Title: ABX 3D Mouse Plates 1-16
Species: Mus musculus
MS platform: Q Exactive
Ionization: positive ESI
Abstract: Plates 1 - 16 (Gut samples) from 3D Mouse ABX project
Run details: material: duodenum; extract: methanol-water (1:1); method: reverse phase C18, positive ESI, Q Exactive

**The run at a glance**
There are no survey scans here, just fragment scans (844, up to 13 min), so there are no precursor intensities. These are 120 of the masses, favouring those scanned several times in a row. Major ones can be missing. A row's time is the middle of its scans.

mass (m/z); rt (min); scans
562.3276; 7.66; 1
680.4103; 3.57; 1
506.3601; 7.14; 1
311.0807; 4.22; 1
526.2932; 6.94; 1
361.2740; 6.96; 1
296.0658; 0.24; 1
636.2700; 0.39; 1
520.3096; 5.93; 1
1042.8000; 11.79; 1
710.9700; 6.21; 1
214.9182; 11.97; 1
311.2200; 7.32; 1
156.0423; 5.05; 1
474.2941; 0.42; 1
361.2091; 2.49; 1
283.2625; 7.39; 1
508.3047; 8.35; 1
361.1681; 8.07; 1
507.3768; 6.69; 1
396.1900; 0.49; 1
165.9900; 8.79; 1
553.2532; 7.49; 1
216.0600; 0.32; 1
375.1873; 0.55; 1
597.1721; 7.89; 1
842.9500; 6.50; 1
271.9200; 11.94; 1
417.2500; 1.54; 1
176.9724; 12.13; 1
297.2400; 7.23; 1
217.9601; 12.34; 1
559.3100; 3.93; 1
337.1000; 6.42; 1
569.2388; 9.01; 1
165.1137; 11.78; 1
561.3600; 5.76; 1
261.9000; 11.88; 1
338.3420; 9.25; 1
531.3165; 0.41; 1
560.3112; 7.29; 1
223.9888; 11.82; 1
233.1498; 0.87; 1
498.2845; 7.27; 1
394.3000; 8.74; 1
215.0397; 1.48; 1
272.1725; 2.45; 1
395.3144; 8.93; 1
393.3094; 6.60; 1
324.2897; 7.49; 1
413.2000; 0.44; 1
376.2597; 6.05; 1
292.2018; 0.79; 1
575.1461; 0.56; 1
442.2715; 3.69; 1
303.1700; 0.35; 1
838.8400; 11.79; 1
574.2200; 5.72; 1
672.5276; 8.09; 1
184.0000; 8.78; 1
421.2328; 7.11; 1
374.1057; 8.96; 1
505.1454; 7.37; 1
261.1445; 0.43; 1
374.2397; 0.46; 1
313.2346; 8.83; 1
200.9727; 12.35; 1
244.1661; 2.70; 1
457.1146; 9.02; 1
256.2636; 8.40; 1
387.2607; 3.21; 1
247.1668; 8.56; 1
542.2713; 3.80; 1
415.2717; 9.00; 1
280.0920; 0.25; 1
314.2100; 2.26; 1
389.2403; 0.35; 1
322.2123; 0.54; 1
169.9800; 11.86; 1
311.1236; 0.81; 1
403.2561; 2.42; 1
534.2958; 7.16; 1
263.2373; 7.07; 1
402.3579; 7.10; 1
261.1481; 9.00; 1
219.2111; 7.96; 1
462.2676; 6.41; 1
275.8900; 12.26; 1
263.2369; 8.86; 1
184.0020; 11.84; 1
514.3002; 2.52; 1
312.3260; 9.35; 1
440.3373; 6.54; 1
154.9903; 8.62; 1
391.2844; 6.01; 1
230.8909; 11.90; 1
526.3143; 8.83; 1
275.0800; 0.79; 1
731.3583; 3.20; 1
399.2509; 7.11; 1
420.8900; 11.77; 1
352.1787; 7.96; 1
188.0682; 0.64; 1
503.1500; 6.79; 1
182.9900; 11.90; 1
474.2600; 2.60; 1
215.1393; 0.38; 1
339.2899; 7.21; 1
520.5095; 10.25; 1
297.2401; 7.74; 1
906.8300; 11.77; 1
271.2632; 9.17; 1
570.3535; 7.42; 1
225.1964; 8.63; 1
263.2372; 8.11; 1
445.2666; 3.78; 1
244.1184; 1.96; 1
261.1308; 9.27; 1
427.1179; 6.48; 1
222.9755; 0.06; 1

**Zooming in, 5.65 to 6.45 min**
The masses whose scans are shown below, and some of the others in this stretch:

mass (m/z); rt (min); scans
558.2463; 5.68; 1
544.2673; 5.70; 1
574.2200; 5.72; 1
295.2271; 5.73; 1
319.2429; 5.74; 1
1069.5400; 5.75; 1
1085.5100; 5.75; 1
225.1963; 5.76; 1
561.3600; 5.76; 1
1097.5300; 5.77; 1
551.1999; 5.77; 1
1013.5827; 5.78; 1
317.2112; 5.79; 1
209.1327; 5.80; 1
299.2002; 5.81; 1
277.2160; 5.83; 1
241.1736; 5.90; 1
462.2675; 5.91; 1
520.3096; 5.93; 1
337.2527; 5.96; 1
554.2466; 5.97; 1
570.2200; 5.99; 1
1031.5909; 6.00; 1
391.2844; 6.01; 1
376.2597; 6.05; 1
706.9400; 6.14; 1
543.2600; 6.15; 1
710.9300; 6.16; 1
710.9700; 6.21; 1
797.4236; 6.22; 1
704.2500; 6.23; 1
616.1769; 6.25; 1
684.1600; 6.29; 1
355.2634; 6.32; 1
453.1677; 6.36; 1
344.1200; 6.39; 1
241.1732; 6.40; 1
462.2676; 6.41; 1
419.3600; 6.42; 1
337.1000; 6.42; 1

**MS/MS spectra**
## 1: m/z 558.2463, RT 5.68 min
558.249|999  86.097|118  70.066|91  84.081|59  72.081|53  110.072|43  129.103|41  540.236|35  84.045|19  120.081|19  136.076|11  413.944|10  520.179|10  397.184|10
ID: Mass differences fit H2O to 540.236. Tentative formulas, best first: C26H33FN7O6+, score 0.82; C29H40N3O4S2+, score 0.11. If right, neutral C26H32FN7O6, [M+H]+. Assuming C26H33FN7O6+: fragments: 540.236 C26H31FN7O5+, 136.076 C8H10NO+, 129.103 C6H13N2O+, 120.081 C8H10N+, 110.072 C5H8N3+, 86.097 C5H12N+, 84.081 C5H10N+, 84.045 C4H6NO+, 72.081 C4H10N+, 70.066 C4H8N+.

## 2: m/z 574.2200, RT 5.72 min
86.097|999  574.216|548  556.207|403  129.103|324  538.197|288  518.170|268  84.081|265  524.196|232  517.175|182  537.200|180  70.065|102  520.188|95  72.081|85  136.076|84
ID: Low-mass fragments fit 136.076 C8H10NO+, 129.103 C6H13N2O+, 86.097 C5H12N+, 84.081 C5H10N+, 72.081 C4H10N+, 70.065 C4H8N+. Commonly read as 84.081 (lysine or pipecolate immonium), though other structures fit.

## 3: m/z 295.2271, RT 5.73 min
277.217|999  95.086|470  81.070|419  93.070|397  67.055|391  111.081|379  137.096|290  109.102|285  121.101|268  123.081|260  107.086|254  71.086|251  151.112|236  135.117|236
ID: The ion is C18H31O3+.
Assigned peaks: 67.055 C5H7+ | 71.086 C5H11+ | 81.070 C6H9+ | 93.070 C7H9+ | 95.086 C7H11+ | 107.086 C8H11+ | 109.102 C8H13+ | 111.081 C7H11O+ | 121.101 C9H13+ | 123.081 C8H11O+ | 135.117 C10H15+ | 137.096 C9H13O+ | 151.112 C10H15O+ | 277.217 C18H29O2+ (H2O lost)

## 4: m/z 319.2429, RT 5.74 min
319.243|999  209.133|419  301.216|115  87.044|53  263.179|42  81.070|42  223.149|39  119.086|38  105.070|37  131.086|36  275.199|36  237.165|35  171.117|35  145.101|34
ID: Tentative composition C24H31+. This spectrum alone may not be enough to confirm it.
Assigned peaks: 81.070 C6H9+ | 105.070 C8H9+ | 119.086 C9H11+ | 131.086 C10H11+ | 145.101 C11H13+ | 171.117 C13H15+ | 209.133 C16H17+ | 223.149 C17H19+ (C7H12 lost) | 263.179 C20H23+ (C4H8 lost) | 319.243 C24H31+ (precursor)

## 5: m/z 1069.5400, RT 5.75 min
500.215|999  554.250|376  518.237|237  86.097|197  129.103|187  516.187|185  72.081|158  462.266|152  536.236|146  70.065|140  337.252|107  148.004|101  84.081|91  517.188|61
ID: Low-mass fragments fit 129.103 C6H13N2O+, 86.097 C5H12N+, 84.081 C5H10N+, 72.081 C4H10N+, 70.065 C4H8N+. Commonly read as 86.097 (leucine or isoleucine immonium), though other structures fit.

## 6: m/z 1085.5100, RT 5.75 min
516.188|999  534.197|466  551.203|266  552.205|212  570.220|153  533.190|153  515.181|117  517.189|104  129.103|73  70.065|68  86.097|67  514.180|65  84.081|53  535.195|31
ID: Low-mass fragments fit 129.103 C6H13N2O+, 86.097 C5H12N+, 84.081 C5H10N+, 70.065 C4H8N+.

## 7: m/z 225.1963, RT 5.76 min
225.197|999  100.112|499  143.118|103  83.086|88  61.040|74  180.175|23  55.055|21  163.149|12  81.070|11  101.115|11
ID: [M+H]+ of C13H24N2O: Dicyclohexylurea, O=C(NC1CCCCC1)NC1CCCCC1.
Assigned peaks: 55.055 C4H7+ | 83.086 C6H11+ (*C1CCCCC1) | 100.112 C6H14N+ (*NC1CCCCC1) | 143.118 C7H15N2O+ (*NC(=O)NC1CCCCC1) | 180.175 C12H22N+ (CH3NO lost) | 225.197 C13H25N2O+ (precursor)
Candidates for C13H24N2O [M+H]+, with the chance of each: Dicyclohexylurea, O=C(NC1CCCCC1)NC1CCCCC1 98% | none of these 2%

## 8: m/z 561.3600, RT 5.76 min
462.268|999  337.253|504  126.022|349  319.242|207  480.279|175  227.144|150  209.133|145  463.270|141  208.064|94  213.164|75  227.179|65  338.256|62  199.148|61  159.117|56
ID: Likely formula C28H49NO7S ([M+NH4]+, ion C28H53N2O7S+).
Assigned peaks: 126.022 C2H8NO3S+ | 159.117 C12H15+ | 199.148 C15H19+ | 213.164 C16H21+ | 227.144 C16H19O+ | 319.242 C16H35N2O2S+ | 337.253 C16H37N2O3S+ | 462.268 C26H40NO4S+ | 480.279 C26H42NO5S+

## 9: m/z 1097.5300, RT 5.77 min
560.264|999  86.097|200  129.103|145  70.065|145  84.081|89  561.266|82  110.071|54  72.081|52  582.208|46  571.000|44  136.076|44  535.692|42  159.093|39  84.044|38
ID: Low-mass fragments fit 129.103 C6H13N2O+, 110.071 C5H8N3+, 86.097 C5H12N+, 84.081 C5H10N+, 72.081 C4H10N+, 70.065 C4H8N+. Commonly read as 86.097 (leucine or isoleucine immonium), though other structures fit.

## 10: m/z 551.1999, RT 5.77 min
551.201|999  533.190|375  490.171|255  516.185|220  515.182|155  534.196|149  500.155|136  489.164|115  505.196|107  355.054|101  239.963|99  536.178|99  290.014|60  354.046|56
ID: Mass differences fit H2O to 533.190, CH2O2 to 505.196. Tentative formulas, best first: C25H35N4O6S2+, score 0.24; C24H31N4O11+, score 0.17.

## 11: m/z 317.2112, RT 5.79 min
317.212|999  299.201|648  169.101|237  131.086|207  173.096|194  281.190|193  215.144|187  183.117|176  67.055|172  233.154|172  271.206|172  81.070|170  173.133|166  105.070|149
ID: The ion is C20H29O3+.
Assigned peaks: 67.055 C5H7+ | 81.070 C6H9+ | 105.070 C8H9+ | 131.086 C10H11+ | 169.101 C13H13+ | 173.096 C12H13O+ | 173.133 C13H17+ | 183.117 C14H15+ | 215.144 C15H19O+ | 233.154 C15H21O2+ (C5H8O lost) | 271.206 C19H27O+ (CH2O2 lost) | 281.190 C20H25O+ (2 H2O lost) | 299.201 C20H27O2+ (H2O lost) | 317.212 C20H29O3+ (precursor)

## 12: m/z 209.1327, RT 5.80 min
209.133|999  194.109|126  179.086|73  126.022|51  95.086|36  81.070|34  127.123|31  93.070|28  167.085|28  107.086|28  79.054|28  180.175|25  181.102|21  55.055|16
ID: Tentative composition C16H17+.
Assigned peaks: 55.055 C4H7+ | 79.054 C6H7+ | 81.070 C6H9+ | 93.070 C7H9+ | 95.086 C7H11+ | 107.086 C8H11+ | 167.085 C13H11+ (C3H6 lost) | 179.086 C14H11+ (C2H6 lost) | 181.102 C14H13+ (C2H4 lost) | 194.109 C15H14+• | 209.133 C16H17+ (precursor)

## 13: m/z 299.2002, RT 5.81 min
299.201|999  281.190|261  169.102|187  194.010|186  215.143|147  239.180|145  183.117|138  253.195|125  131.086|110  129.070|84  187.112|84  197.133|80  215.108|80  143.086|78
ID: The ion is C20H27O2+.
Assigned peaks: 129.070 C10H9+ | 131.086 C10H11+ | 143.086 C11H11+ | 169.102 C13H13+ | 183.117 C14H15+ | 187.112 C13H15O+ | 197.133 C15H17+ | 215.143 C15H19O+ (C5H8O lost) | 239.180 C18H23+ (C2H4O2 lost) | 253.195 C19H25+ (CH2O2 lost) | 281.190 C20H25O+ (H2O lost) | 299.201 C20H27O2+ (precursor)

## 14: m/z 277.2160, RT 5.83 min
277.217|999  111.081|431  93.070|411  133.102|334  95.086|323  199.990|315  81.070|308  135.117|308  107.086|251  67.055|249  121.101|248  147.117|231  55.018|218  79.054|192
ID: The ion is C18H29O2+.
Assigned peaks: 55.018 C3H3O+ | 67.055 C5H7+ | 79.054 C6H7+ | 81.070 C6H9+ | 93.070 C7H9+ | 95.086 C7H11+ | 107.086 C8H11+ | 111.081 C7H11O+ | 121.101 C9H13+ | 133.102 C10H13+ | 135.117 C10H15+ | 147.117 C11H15+ | 277.217 C18H29O2+ (precursor)

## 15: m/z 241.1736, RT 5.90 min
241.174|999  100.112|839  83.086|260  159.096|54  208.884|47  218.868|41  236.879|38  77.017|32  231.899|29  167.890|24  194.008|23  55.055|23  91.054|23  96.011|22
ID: Likely N,N'-Dicyclohexylthiourea, S=C(NC1CCCCC1)NC1CCCCC1 or a close isomer (C13H24N2S, [M+H]+).
Assigned peaks: 83.086 C6H11+ | 100.112 C6H14N+ | 159.096 C7H15N2S+ (C6H10 lost) | 241.174 C13H25N2S+ (precursor)
Candidates for C13H24N2S [M+H]+, with the chance of each: N,N'-Dicyclohexylthiourea, S=C(NC1CCCCC1)NC1CCCCC1 40% | none of these 60%

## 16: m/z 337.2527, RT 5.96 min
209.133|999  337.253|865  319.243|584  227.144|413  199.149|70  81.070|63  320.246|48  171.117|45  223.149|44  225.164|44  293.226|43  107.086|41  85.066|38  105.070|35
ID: Tentative composition C24H33O+.
Assigned peaks: 81.070 C6H9+ | 107.086 C8H11+ | 171.117 C13H15+ | 199.149 C15H19+ | 209.133 C16H17+ | 223.149 C17H19+ | 225.164 C17H21+ | 227.144 C16H19O+ | 293.226 C22H29+ (C2H4O lost) | 319.243 C24H31+ (H2O lost) | 337.253 C24H33O+ (precursor)

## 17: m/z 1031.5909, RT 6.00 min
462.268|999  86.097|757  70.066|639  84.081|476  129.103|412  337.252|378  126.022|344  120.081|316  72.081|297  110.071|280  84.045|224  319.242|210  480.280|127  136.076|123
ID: The ion is C52H91N2O14S2+.
Assigned peaks: 70.066 C4H8N+ | 72.081 C4H10N+ | 84.045 C4H6NO+ | 84.081 C5H10N+ | 86.097 C5H12N+ | 120.081 C8H10N+ | 126.022 C2H8NO3S+ | 129.103 C6H13N2O+ | 136.076 C8H10NO+ | 462.268 C26H40NO4S+

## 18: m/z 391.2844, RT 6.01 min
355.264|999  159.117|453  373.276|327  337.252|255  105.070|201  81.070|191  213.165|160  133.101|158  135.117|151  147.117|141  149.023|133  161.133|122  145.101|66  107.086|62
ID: The ion is C24H39O4+. Class: Steroids and steroid derivatives.
Assigned peaks: 81.070 C6H9+ | 105.070 C8H9+ | 107.086 C8H11+ | 133.101 C10H13+ | 135.117 C10H15+ | 145.101 C11H13+ | 147.117 C11H15+ | 149.023 C8H5O3+ | 159.117 C12H15+ | 161.133 C12H17+ | 213.165 C16H21+ | 337.252 C24H33O+ (3 H2O lost) | 355.264 C24H35O2+ (2 H2O lost)

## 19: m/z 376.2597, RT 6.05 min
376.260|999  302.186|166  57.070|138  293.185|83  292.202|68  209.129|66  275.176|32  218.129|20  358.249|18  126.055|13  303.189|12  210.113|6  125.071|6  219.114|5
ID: [M+H]+ of C21H33N3O3, probably CC(C)(C)C(=O)Nc1cc(NC(=O)C(C)(C)C)cc(NC(=O)C(C)(C)C)c1. Class: Benzene and substituted derivatives.
Assigned peaks: 57.070 C4H9+ (*C(C)(C)C) | 126.055 C6H8NO2+ | 209.129 C11H17N2O2+ | 218.129 C12H16N3O+ | 275.176 C16H23N2O2+ (*c1cc(NC(=O)C(C)(C)C)cc(NC(=O)C(C)(C)C)c1) | 292.202 C16H26N3O2+ (*Nc1cc(NC(=O)C(C)(C)C)cc(NC(=O)C(C)(C)C)c1) | 302.186 C17H24N3O2+ (C4H10O lost) | 358.249 C21H32N3O2+ (H2O lost) | 376.260 C21H34N3O3+ (precursor)
Candidates for C21H33N3O3 [M+H]+, with the chance of each: CC(C)(C)C(=O)Nc1cc(NC(=O)C(C)(C)C)cc(NC(=O)C(C)(C)C)c1 75% | none of these 25%

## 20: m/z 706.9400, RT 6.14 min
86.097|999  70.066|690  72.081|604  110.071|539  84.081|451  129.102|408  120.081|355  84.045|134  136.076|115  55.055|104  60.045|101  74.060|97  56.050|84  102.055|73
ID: Low-mass fragments fit 136.076 C8H10NO+, 129.102 C6H13N2O+, 120.081 C8H10N+, 110.071 C5H8N3+, 102.055 C4H8NO2+, 86.097 C5H12N+, 84.081 C5H10N+, 84.045 C4H6NO+, 74.060 C3H8NO+, 72.081 C4H10N+, 70.066 C4H8N+, 60.045 C2H6NO+, 56.050 C3H6N+, 55.055 C4H7+. Commonly read as 120.081 (phenylalanine immonium), 110.071 (histidine immonium), 86.097 (leucine or isoleucine immonium), though other structures fit.

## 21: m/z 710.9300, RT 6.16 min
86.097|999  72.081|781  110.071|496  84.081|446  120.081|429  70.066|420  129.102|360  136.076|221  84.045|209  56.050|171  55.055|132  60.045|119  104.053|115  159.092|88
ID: Low-mass fragments fit 159.092 C10H11N2+, 136.076 C8H10NO+, 129.102 C6H13N2O+, 120.081 C8H10N+, 110.071 C5H8N3+, 86.097 C5H12N+, 84.081 C5H10N+, 84.045 C4H6NO+, 72.081 C4H10N+, 70.066 C4H8N+, 60.045 C2H6NO+, 56.050 C3H6N+, 55.055 C4H7+. Commonly read as 136.076 (tyrosine immonium), 120.081 (phenylalanine immonium), 110.071 (histidine immonium), though other structures fit.

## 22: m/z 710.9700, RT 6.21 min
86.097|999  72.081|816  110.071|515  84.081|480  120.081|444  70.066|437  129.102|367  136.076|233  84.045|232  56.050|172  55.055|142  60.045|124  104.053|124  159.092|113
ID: Low-mass fragments fit 159.092 C10H11N2+, 136.076 C8H10NO+, 129.102 C6H13N2O+, 120.081 C8H10N+, 110.071 C5H8N3+, 86.097 C5H12N+, 84.081 C5H10N+, 84.045 C4H6NO+, 72.081 C4H10N+, 70.066 C4H8N+, 60.045 C2H6NO+, 56.050 C3H6N+, 55.055 C4H7+. Commonly read as 136.076 (tyrosine immonium), 120.081 (phenylalanine immonium), 110.071 (histidine immonium), though other structures fit.

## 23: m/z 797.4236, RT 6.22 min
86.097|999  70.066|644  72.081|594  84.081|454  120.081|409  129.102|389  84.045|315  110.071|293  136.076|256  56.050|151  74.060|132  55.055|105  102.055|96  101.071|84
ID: Low-mass fragments fit 136.076 C8H10NO+, 129.102 C6H13N2O+, 120.081 C8H10N+, 110.071 C5H8N3+, 102.055 C4H8NO2+, 101.071 C4H9N2O+, 86.097 C5H12N+, 84.081 C5H10N+, 84.045 C4H6NO+, 74.060 C3H8NO+, 72.081 C4H10N+, 70.066 C4H8N+, 56.050 C3H6N+, 55.055 C4H7+. Commonly read as 136.076 (tyrosine immonium), 120.081 (phenylalanine immonium), 110.071 (histidine immonium), though other structures fit.

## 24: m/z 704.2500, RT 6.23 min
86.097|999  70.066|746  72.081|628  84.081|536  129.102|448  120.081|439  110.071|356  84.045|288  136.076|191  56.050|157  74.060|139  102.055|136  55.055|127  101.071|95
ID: Low-mass fragments fit 136.076 C8H10NO+, 129.102 C6H13N2O+, 120.081 C8H10N+, 110.071 C5H8N3+, 102.055 C4H8NO2+, 101.071 C4H9N2O+, 86.097 C5H12N+, 84.081 C5H10N+, 84.045 C4H6NO+, 74.060 C3H8NO+, 72.081 C4H10N+, 70.066 C4H8N+, 56.050 C3H6N+, 55.055 C4H7+. Commonly read as 136.076 (tyrosine immonium), 120.081 (phenylalanine immonium), 110.071 (histidine immonium), though other structures fit.

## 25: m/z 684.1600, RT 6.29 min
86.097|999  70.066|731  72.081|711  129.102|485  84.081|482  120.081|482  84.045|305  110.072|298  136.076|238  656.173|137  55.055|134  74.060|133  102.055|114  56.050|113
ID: Low-mass fragments fit 136.076 C8H10NO+, 129.102 C6H13N2O+, 120.081 C8H10N+, 110.072 C5H8N3+, 102.055 C4H8NO2+, 86.097 C5H12N+, 84.081 C5H10N+, 84.045 C4H6NO+, 74.060 C3H8NO+, 72.081 C4H10N+, 70.066 C4H8N+, 56.050 C3H6N+, 55.055 C4H7+. Commonly read as 136.076 (tyrosine immonium), 120.081 (phenylalanine immonium), 110.072 (histidine immonium), though other structures fit.

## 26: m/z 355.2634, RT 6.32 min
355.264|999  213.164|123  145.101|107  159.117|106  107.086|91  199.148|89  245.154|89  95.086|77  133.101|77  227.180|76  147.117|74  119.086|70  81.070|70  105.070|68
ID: The ion is C24H35O2+.
Assigned peaks: 81.070 C6H9+ | 95.086 C7H11+ | 105.070 C8H9+ | 107.086 C8H11+ | 119.086 C9H11+ | 133.101 C10H13+ | 145.101 C11H13+ | 147.117 C11H15+ | 159.117 C12H15+ | 199.148 C15H19+ | 213.164 C16H21+ | 227.180 C17H23+ | 245.154 C16H21O2+ | 355.264 C24H35O2+ (precursor)

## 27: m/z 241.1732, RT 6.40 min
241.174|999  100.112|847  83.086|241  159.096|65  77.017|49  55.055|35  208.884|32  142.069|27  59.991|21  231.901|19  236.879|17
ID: Neutral formula C13H24N2S ([M+H]+); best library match N,N'-Dicyclohexylthiourea, SMILES S=C(NC1CCCCC1)NC1CCCCC1. Regioisomers cannot be ruled out by MS2.
Assigned peaks: 55.055 C4H7+ | 59.991 CH2NS+ | 83.086 C6H11+ (*C1CCCCC1) | 100.112 C6H14N+ (*NC1CCCCC1) | 159.096 C7H15N2S+ (*NC(=S)NC1CCCCC1) | 241.174 C13H25N2S+ (precursor)

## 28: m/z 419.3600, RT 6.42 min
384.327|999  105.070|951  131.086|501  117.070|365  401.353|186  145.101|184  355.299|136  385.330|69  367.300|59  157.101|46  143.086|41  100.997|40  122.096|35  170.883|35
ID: Low-mass fragments fit 145.101 C11H13+, 131.086 C10H11+, 117.070 C9H9+, 105.070 C8H9+.

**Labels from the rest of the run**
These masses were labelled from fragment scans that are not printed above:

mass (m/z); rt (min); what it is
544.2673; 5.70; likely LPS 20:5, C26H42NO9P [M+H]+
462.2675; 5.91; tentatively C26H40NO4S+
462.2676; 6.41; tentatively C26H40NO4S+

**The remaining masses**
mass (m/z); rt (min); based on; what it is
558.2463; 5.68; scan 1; unknown
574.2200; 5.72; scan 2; unknown
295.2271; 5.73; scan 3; C18H31O3+
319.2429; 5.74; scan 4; tentatively C24H31+
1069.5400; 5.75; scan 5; unknown
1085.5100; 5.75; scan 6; unknown
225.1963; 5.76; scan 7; Dicyclohexylurea, C13H24N2O [M+H]+, usually a lab contaminant
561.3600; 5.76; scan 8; probably C28H49NO7S [M+NH4]+
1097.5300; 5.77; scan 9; unknown
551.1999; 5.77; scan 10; unknown
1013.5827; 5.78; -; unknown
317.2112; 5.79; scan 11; C20H29O3+
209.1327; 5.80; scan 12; tentatively C16H17+
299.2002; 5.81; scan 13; C20H27O2+
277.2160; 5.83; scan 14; C18H29O2+
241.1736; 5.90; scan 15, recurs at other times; likely N,N'-Dicyclohexylthiourea or an isomer, C13H24N2S [M+H]+, usually a lab contaminant (perhaps background, or a peak's tail)
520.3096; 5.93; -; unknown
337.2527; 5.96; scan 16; tentatively C24H33O+
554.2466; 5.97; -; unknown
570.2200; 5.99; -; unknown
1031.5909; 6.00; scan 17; C52H91N2O14S2+
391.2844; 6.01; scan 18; C24H39O4+
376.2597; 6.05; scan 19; likely CC(C)(C)C(=O)Nc1cc(NC(=O)C(C)(C)C)cc(NC(=O)C(C)(C)C)c1, C21H33N3O3 [M+H]+, usually a lab contaminant
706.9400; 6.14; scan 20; unknown
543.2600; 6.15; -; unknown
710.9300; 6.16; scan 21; unknown
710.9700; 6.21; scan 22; unknown
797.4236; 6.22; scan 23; unknown
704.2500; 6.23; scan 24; unknown
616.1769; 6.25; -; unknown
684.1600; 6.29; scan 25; unknown
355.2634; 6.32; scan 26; C24H35O2+
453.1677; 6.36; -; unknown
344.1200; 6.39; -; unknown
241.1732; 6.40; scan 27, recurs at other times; putatively N,N'-Dicyclohexylthiourea, C13H24N2S [M+H]+, usually a lab contaminant (perhaps background, or a peak's tail)
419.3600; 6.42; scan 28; unknown
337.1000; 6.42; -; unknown